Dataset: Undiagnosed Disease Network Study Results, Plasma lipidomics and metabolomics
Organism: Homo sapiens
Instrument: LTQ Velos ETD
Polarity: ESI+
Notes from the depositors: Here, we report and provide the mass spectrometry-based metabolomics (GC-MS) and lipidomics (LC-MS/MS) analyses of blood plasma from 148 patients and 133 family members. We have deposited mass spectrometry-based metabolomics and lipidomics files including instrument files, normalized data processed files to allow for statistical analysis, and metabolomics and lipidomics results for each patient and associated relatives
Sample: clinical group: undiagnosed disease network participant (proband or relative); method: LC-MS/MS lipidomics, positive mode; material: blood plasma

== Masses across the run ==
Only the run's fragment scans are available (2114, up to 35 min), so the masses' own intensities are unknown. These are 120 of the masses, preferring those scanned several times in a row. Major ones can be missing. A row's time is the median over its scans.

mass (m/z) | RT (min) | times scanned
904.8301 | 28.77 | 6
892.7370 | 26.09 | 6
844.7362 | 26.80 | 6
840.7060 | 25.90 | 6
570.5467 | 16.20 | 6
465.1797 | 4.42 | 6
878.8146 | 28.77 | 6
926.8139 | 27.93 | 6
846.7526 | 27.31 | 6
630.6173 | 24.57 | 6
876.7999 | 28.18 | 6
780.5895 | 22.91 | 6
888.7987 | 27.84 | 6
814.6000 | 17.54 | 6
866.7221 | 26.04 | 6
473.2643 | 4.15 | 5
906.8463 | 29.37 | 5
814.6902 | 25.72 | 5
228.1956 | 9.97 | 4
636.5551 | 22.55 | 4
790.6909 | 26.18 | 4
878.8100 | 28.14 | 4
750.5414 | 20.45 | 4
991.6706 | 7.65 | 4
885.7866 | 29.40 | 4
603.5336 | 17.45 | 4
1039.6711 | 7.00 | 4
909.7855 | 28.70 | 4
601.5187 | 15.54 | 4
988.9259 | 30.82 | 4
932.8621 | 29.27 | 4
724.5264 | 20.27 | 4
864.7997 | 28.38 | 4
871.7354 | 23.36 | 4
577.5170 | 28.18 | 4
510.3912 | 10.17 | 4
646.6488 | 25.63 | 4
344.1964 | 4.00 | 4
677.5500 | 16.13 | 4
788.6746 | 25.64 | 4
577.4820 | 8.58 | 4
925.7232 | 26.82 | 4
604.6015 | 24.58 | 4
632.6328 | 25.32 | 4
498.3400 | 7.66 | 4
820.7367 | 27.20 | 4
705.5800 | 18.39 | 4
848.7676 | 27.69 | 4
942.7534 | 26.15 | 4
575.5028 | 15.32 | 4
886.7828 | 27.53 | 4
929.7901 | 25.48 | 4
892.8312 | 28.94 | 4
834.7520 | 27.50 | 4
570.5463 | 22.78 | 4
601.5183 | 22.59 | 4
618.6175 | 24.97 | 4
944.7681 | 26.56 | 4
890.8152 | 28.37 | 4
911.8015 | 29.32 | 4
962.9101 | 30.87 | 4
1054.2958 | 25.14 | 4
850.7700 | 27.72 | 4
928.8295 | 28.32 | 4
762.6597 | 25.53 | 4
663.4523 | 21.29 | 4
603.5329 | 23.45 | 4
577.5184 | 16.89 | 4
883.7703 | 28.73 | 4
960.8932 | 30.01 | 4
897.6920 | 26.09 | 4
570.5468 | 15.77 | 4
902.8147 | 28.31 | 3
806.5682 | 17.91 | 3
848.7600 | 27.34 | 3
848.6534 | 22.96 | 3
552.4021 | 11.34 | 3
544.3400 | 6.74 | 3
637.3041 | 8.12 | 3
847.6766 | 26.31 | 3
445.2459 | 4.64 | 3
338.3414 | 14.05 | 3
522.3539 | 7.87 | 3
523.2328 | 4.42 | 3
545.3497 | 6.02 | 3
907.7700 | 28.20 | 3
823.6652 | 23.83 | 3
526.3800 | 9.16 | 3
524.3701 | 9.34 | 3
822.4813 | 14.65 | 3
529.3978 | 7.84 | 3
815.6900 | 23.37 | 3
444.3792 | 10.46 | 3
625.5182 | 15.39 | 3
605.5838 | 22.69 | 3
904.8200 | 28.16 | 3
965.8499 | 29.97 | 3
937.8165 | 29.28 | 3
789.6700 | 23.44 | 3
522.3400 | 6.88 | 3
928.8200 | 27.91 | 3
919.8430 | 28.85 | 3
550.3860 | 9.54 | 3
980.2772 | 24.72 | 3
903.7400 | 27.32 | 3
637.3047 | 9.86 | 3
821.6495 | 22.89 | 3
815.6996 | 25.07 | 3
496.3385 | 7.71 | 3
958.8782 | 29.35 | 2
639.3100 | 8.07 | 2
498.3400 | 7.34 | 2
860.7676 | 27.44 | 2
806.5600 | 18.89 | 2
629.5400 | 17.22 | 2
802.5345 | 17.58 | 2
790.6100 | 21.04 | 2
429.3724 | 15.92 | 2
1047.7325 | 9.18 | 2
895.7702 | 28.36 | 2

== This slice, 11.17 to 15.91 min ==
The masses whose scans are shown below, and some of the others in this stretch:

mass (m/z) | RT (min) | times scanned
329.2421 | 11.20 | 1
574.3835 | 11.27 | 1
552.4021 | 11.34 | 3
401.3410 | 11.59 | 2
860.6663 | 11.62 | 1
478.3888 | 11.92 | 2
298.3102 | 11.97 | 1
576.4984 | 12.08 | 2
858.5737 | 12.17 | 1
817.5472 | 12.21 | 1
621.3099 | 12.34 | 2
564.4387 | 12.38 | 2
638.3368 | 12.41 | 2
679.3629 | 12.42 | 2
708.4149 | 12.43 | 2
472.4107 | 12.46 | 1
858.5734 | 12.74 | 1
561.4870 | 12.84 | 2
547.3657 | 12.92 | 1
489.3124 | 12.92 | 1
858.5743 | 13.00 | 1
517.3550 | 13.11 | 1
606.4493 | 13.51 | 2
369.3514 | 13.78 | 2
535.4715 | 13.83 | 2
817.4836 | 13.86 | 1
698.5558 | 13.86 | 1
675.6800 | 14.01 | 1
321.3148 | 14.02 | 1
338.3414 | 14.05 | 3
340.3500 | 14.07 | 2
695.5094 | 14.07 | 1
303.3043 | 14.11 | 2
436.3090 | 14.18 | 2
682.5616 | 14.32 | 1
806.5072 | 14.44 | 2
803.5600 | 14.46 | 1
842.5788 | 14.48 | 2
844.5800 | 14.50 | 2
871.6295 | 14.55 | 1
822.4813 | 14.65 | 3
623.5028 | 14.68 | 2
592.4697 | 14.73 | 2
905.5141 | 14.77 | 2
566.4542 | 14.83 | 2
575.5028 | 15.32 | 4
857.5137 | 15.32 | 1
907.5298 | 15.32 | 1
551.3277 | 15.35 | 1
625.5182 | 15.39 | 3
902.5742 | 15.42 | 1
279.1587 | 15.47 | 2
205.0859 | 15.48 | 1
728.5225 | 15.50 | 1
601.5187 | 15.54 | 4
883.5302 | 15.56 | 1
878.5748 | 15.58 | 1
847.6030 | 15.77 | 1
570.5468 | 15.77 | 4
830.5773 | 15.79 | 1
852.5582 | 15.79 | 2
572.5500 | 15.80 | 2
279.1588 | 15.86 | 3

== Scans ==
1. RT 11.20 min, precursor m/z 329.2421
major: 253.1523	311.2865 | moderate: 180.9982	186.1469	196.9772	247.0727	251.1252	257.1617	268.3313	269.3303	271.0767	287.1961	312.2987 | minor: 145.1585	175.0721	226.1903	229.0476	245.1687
Precursor loses C3H6 to 287.1961. Low-mass fragments fit 145.1585 C9H21O+.

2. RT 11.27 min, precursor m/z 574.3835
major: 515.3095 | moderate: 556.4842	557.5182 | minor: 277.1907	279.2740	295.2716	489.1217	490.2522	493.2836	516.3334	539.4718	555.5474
C28H58NNaO7P+; most likely C28H58NO7P as [M+Na]+. No structure assigned. Class: Glycerophospholipids. A better scan would help confirm this.
Peaks: 515.3095 = C25H49NaO7P+ (C3H9N lost)

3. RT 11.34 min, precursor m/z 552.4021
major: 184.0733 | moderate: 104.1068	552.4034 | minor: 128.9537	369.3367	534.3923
Appears at about the same time as scan 2, and together they fit one molecule, C28H58NO7P, as [M+Na]+ there and [M+H]+ here. LPC 20:0, C28H58NO7P, [M+H]+; lysophosphatidylcholine by its class-specific fragments. The spectrum gives chain length, not branching or attachment site.
Peaks: 104.1068 = C5H14NO+; 184.0733 = C5H15NO4P+; 534.3923 = C28H57NO6P+ (H2O lost); 552.4034 = C28H59NO7P+ (precursor)

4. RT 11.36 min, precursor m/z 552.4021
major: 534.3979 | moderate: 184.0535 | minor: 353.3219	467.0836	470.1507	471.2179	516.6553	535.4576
Elutes with scan 2, and the two masses fit one molecule, C28H58NO7P, as [M+Na]+ there and [M+H]+ here. The ion is then C28H59NO7P+.

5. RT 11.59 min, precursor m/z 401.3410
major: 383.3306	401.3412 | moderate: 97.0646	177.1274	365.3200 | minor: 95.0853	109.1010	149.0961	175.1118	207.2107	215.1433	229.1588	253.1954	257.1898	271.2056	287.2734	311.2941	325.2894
Tentative: 7-alpha-hydroxy-4-cholesten-3-one (C27H44O2, [M+H]+), CC(C)CCCC(C)C1CCC2C3C(O)CC4=CC(=O)CCC4(C)C3CCC12C, or a close isomer. The spectrum does not separate it from 7alpha-Hydroxy-4-cholesten-3-one (CC(C)CCCC(C)C1CCC2C3C(O)C=C4CC(=O)CCC4(C)C3CCC12C). Class: Steroids and steroid derivatives.
Peaks: 95.0853 = C7H11+; 97.0646 = C6H9O+; 109.1010 = C8H13+; 149.0961 = C10H13O+; 175.1118 = C12H15O+; 177.1274 = C12H17O+; 207.2107 = C15H27+; 229.1588 = C16H21O+; 257.1898 = C18H25O+; 271.2056 = C19H27O+; 287.2734 = C21H35+; 325.2894 = C24H37+ (C3H8O2 lost); 365.3200 = C27H41+ (2 H2O lost); 383.3306 = C27H43O+ (H2O lost); 401.3412 = C27H45O2+ (precursor)

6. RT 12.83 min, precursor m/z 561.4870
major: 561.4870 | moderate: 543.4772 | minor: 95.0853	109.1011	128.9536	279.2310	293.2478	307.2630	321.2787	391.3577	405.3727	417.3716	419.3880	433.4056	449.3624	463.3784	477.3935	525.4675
The ion is C36H65O4+. Class: Fatty Acyls.
Peaks: 95.0853 = C7H11+; 109.1011 = C8H13+; 279.2310 = C18H31O2+; 293.2478 = C19H33O2+; 307.2630 = C20H35O2+; 321.2787 = C21H37O2+; 391.3577 = C26H47O2+; 405.3727 = C27H49O2+; 417.3716 = C28H49O2+; 419.3880 = C28H51O2+; 433.4056 = C29H53O2+; 449.3624 = C28H49O4+; 463.3784 = C29H51O4+ (C7H14 lost); 477.3935 = C30H53O4+ (C6H12 lost); 525.4675 = C36H61O2+ (2 H2O lost); 543.4772 = C36H63O3+ (H2O lost); 561.4870 = C36H65O4+ (precursor)

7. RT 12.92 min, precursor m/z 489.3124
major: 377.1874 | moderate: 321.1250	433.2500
C29H46O4P+; most likely C29H45O4P as [M+H]+. No structure assigned.
Peaks: 321.1250 = C17H22O4P+; 377.1874 = C21H30O4P+; 433.2500 = C25H38O4P+ (C4H8 lost)
Possible structures for C29H45O4P [M+H]+ (probability): bis(2,4-ditert-butylphenyl) methyl phosphate, COP(=O)(Oc1ccc(C(C)(C)C)cc1C(C)(C)C)Oc1ccc(C(C)(C)C)cc1C(C)(C)C 37%; not listed 63%

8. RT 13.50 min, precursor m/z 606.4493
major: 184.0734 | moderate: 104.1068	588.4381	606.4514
Level 3: LPC 24:1 | C32H64NO7P | [M+H]+.
Peaks: 104.1068 = C5H14NO+; 184.0734 = C5H15NO4P+; 588.4381 = C32H63NO6P+ (H2O lost); 606.4514 = C32H65NO7P+ (precursor)

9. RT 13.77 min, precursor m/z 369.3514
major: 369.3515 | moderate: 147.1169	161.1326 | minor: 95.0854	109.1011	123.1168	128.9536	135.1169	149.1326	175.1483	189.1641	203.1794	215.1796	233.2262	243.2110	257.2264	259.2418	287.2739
The ion is C27H45+. Class: Steroids and steroid derivatives.
Peaks: 95.0854 = C7H11+; 109.1011 = C8H13+; 123.1168 = C9H15+; 135.1169 = C10H15+; 147.1169 = C11H15+; 149.1326 = C11H17+; 161.1326 = C12H17+; 175.1483 = C13H19+; 189.1641 = C14H21+; 203.1794 = C15H23+; 215.1796 = C16H23+; 233.2262 = C17H29+; 243.2110 = C18H27+; 257.2264 = C19H29+; 259.2418 = C19H31+; 287.2739 = C21H35+ (C6H10 lost); 369.3515 = C27H45+ (precursor)

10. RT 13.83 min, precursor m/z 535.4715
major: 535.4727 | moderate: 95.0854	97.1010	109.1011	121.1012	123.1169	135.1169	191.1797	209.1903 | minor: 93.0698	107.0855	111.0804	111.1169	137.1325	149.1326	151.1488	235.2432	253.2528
The ion is C34H63O4+. Class: Glycerolipids.
Peaks: 93.0698 = C7H9+; 95.0854 = C7H11+; 97.1010 = C7H13+; 107.0855 = C8H11+; 109.1011 = C8H13+; 111.0804 = C7H11O+; 111.1169 = C8H15+; 121.1012 = C9H13+; 123.1169 = C9H15+; 135.1169 = C10H15+; 137.1325 = C10H17+; 149.1326 = C11H17+; 151.1488 = C11H19+; 191.1797 = C14H23+; 209.1903 = C14H25O+; 253.2528 = C17H33O+; 535.4727 = C34H63O4+ (precursor)

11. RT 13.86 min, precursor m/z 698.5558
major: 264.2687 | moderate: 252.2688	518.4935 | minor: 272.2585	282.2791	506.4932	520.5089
The fragments point to hexosylceramide: HexCer 18:1;O2/16:1, C40H75NO8, [M+H]+.
Peaks: 252.2688 = C17H34N+; 264.2687 = C18H34N+; 282.2791 = C18H36NO+; 518.4935 = C34H64NO2+; 520.5089 = C34H66NO2+

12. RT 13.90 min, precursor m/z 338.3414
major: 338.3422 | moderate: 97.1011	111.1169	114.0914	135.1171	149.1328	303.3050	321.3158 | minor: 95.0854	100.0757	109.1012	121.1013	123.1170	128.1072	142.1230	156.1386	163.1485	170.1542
FA 22:1 amide, C22H43NO, [M+H]+ (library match). (fatty acid amide).
Peaks: 97.1011 = C7H13+; 109.1012 = C8H13+; 111.1169 = C8H15+; 114.0914 = C6H12NO+; 121.1013 = C9H13+; 123.1170 = C9H15+; 128.1072 = C7H14NO+; 135.1171 = C10H15+; 142.1230 = C8H16NO+; 149.1328 = C11H17+; 156.1386 = C9H18NO+; 163.1485 = C12H19+; 170.1542 = C10H20NO+; 303.3050 = C22H39+ (H2O + NH3 lost); 321.3158 = C22H41O+ (NH3 lost); 338.3422 = C22H44NO+ (precursor)

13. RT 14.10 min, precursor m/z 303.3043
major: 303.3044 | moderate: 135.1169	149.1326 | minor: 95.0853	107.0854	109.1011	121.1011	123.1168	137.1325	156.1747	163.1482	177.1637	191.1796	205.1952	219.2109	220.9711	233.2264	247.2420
The ion is C22H39+. May be an in-source fragment.
Peaks: 95.0853 = C7H11+; 107.0854 = C8H11+; 109.1011 = C8H13+; 121.1011 = C9H13+; 123.1168 = C9H15+; 135.1169 = C10H15+; 137.1325 = C10H17+; 149.1326 = C11H17+; 163.1482 = C12H19+; 177.1637 = C13H21+; 191.1796 = C14H23+; 205.1952 = C15H25+ (C7H14 lost); 219.2109 = C16H27+ (C6H12 lost); 233.2264 = C17H29+ (C5H10 lost); 247.2420 = C18H31+ (C4H8 lost); 303.3044 = C22H39+ (precursor)

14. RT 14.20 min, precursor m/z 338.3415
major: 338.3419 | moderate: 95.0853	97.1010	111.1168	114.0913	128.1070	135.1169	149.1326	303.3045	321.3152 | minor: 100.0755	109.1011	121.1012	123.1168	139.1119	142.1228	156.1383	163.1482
C22H43NO, seen as [M+H]+: FA 22:1 amide. Class: fatty acid amide.
Peaks: 97.1010 = C7H13+; 109.1011 = C8H13+; 111.1168 = C8H15+; 114.0913 = C6H12NO+; 121.1012 = C9H13+; 123.1168 = C9H15+; 128.1070 = C7H14NO+; 135.1169 = C10H15+; 139.1119 = C9H15O+; 142.1228 = C8H16NO+; 149.1326 = C11H17+; 156.1383 = C9H18NO+; 163.1482 = C12H19+; 303.3045 = C22H39+ (H2O + NH3 lost); 321.3152 = C22H41O+ (NH3 lost); 338.3419 = C22H44NO+ (precursor)

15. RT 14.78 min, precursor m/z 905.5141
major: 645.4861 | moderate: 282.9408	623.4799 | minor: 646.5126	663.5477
Lipid PI 38:6 (C47H79O13P, [M+Na]+); chains and positions are not fixed. A better scan would help confirm this.

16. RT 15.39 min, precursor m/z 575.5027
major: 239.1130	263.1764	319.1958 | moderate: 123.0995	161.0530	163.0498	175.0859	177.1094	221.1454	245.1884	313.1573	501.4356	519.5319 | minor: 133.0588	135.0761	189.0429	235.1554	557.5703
The ion is C37H67O4+. A better scan would help confirm this. Much of the strong signal is not assigned to this ion.

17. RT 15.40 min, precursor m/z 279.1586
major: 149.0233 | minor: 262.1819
C16H23O4+; most likely C16H22O4 as [M+H]+. No structure assigned. Class: Benzene and substituted derivatives.
Peaks: 149.0233 = C8H5O3+

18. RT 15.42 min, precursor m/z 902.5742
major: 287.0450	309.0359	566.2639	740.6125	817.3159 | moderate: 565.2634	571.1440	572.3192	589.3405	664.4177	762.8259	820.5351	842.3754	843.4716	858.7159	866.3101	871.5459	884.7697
Ion formula probably C47H85NO13P+. Another ion of the same compound would help confirm this.

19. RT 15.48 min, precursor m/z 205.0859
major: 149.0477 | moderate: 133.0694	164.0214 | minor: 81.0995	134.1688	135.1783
Ion formula probably C12H13O3+. A better scan would help confirm this. Much of the strong signal is not assigned to this ion.

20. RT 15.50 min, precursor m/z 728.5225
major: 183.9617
Ion formula probably C40H75NO8P+. A better scan would help confirm this. Much of the strong signal is not assigned to this ion.

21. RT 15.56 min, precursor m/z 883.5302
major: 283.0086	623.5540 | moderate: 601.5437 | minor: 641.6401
Likely the lipid PI 38:6 (C47H79O13P, [M+H]+). A better scan would help confirm this.
Peaks: 283.0086 = C11H7O9+

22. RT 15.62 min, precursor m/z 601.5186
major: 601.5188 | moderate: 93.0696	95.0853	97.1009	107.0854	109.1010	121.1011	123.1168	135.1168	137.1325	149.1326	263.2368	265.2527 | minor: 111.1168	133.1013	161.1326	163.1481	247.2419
C39H69O4+; most likely C39H70O5 as [M+H-H2O]+. No structure assigned.
Peaks: 93.0696 = C7H9+; 95.0853 = C7H11+; 97.1009 = C7H13+; 107.0854 = C8H11+; 109.1010 = C8H13+; 111.1168 = C8H15+; 121.1011 = C9H13+; 123.1168 = C9H15+; 133.1013 = C10H13+; 135.1168 = C10H15+; 137.1325 = C10H17+; 149.1326 = C11H17+; 161.1326 = C12H17+; 163.1481 = C12H19+; 247.2419 = C18H31+; 263.2368 = C18H31O+; 265.2527 = C18H33O+; 601.5188 = C39H69O4+ (precursor)

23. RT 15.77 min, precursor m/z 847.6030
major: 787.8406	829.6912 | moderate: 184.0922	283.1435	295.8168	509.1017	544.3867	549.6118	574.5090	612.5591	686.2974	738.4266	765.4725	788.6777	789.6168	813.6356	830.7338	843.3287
Ion formula probably C48H83N2O10+. A better scan would help confirm this. Much of the strong signal is not assigned to this ion.

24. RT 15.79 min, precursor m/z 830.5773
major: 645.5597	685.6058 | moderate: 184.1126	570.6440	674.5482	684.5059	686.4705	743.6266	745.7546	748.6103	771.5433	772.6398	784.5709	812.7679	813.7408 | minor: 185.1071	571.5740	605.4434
Ion formula probably C48H80NO10+. Another ion of the same compound would help confirm this.
Peaks: 184.1126 = C13H14N+; 645.5597 = C45H73O2+; 674.5482 = C45H72NO3+; 684.5059 = C38H70NO9+; 771.5433 = C46H75O9+ (C2H5NO lost); 784.5709 = C47H78NO8+ (CH2O2 lost)

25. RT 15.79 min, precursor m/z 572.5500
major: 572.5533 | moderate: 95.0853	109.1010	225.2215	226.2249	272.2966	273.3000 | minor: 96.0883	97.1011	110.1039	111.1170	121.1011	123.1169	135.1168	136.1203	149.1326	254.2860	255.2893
Low-mass fragments fit 149.1326 C11H17+, 135.1168 C10H15+, 123.1169 C9H15+, 121.1011 C9H13+, 111.1170 C8H15+, 109.1010 C8H13+, 97.1011 C7H13+, 95.0853 C7H11+.

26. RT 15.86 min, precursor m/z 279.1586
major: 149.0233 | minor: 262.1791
C16H23O4+; most likely C16H22O4 as [M+H]+. No structure assigned. Class: Benzene and substituted derivatives.
Peaks: 149.0233 = C8H5O3+

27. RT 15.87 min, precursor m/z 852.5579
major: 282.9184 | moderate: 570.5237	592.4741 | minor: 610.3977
Ion formula probably C48H79NNaO10+. Another ion of the same compound would help confirm this. Much of the strong signal is not assigned to this ion.

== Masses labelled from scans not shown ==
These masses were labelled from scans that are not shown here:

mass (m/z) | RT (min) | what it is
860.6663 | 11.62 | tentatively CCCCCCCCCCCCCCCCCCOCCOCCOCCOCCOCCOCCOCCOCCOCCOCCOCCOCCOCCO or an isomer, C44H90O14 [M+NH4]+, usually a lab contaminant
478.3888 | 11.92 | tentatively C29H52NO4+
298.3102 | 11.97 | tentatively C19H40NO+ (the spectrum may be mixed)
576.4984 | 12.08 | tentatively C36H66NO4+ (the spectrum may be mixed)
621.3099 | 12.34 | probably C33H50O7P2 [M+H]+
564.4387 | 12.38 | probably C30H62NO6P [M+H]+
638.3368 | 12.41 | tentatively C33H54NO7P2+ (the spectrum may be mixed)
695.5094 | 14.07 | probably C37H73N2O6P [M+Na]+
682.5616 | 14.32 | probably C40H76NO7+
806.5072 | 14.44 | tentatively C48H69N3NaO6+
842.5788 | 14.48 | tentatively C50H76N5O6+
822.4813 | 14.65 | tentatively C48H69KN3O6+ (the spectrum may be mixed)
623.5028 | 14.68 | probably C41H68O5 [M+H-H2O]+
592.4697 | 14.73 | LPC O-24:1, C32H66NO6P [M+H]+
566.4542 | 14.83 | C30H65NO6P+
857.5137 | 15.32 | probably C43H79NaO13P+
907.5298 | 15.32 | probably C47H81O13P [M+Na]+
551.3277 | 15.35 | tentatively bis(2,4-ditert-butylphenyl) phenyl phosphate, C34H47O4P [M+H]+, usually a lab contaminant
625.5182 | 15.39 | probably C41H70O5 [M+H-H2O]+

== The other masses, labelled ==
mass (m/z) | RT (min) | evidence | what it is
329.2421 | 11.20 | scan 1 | unknown
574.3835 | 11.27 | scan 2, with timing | probably [M+Na]+ of the molecule that gives 552.4021 (LPC 20:0)
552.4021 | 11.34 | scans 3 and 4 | LPC 20:0, C28H58NO7P [M+H]+
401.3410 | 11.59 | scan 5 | tentatively 7-alpha-hydroxy-4-cholesten-3-one or an isomer, C27H44O2 [M+H]+
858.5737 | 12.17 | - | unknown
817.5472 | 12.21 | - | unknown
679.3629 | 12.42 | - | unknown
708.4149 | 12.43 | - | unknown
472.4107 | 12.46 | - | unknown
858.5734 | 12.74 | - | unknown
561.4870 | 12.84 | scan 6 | C36H65O4+
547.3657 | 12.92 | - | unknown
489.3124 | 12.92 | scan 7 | probably C29H45O4P [M+H]+
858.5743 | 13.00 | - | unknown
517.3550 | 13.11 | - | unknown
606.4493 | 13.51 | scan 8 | LPC 24:1, C32H64NO7P [M+H]+
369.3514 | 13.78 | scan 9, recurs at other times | C27H45+ (perhaps background, or a peak's tail)
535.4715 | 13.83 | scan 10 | C34H63O4+
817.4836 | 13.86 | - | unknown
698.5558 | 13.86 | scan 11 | HexCer 18:1;O2/16:1, C40H75NO8 [M+H]+
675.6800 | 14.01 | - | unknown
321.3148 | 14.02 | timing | probably [M+H-NH3]+ of the molecule that gives 338.3414 (putatively FA 22:1 amide), usually a lab contaminant
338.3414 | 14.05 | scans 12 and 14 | putatively FA 22:1 amide, C22H43NO [M+H]+, usually a lab contaminant
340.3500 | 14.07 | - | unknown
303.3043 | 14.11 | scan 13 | C22H39+
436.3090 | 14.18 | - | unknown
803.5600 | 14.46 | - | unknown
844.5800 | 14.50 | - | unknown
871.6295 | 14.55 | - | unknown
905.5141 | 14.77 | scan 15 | likely PI 38:6, C47H79O13P [M+Na]+
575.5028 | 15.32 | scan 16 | probably C37H67O4+ (the spectrum may be mixed)
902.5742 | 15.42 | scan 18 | tentatively C47H85NO13P+
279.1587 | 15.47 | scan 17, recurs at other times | probably C16H22O4 [M+H]+ (perhaps background, or a peak's tail)
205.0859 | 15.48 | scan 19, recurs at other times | tentatively C12H13O3+ (the spectrum may be mixed) (perhaps background, or a peak's tail)
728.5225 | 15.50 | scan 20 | tentatively C40H75NO8P+ (the spectrum may be mixed)
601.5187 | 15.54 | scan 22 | probably C39H70O5 [M+H-H2O]+
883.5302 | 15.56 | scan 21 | likely PI 38:6, C47H79O13P [M+H]+
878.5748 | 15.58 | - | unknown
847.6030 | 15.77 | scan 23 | tentatively C48H83N2O10+ (the spectrum may be mixed)
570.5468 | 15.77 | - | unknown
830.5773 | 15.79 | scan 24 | tentatively C48H80NO10+
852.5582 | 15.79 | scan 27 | tentatively C48H79NNaO10+ (the spectrum may be mixed)
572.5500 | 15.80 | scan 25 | unknown
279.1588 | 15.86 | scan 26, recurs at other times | probably C16H22O4 [M+H]+ (perhaps background, or a peak's tail)

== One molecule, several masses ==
- At 11.34 min, 2 masses probably come from one molecule, LPC 20:0 (C28H58NO7P): 552.4021 [M+H]+ and 574.3835 [M+Na]+.
- At 14.05 min, 2 masses probably come from one molecule, putatively FA 22:1 amide (C22H43NO), usually a lab contaminant: 338.3414 [M+H]+ and 321.3148 [M+H-NH3]+.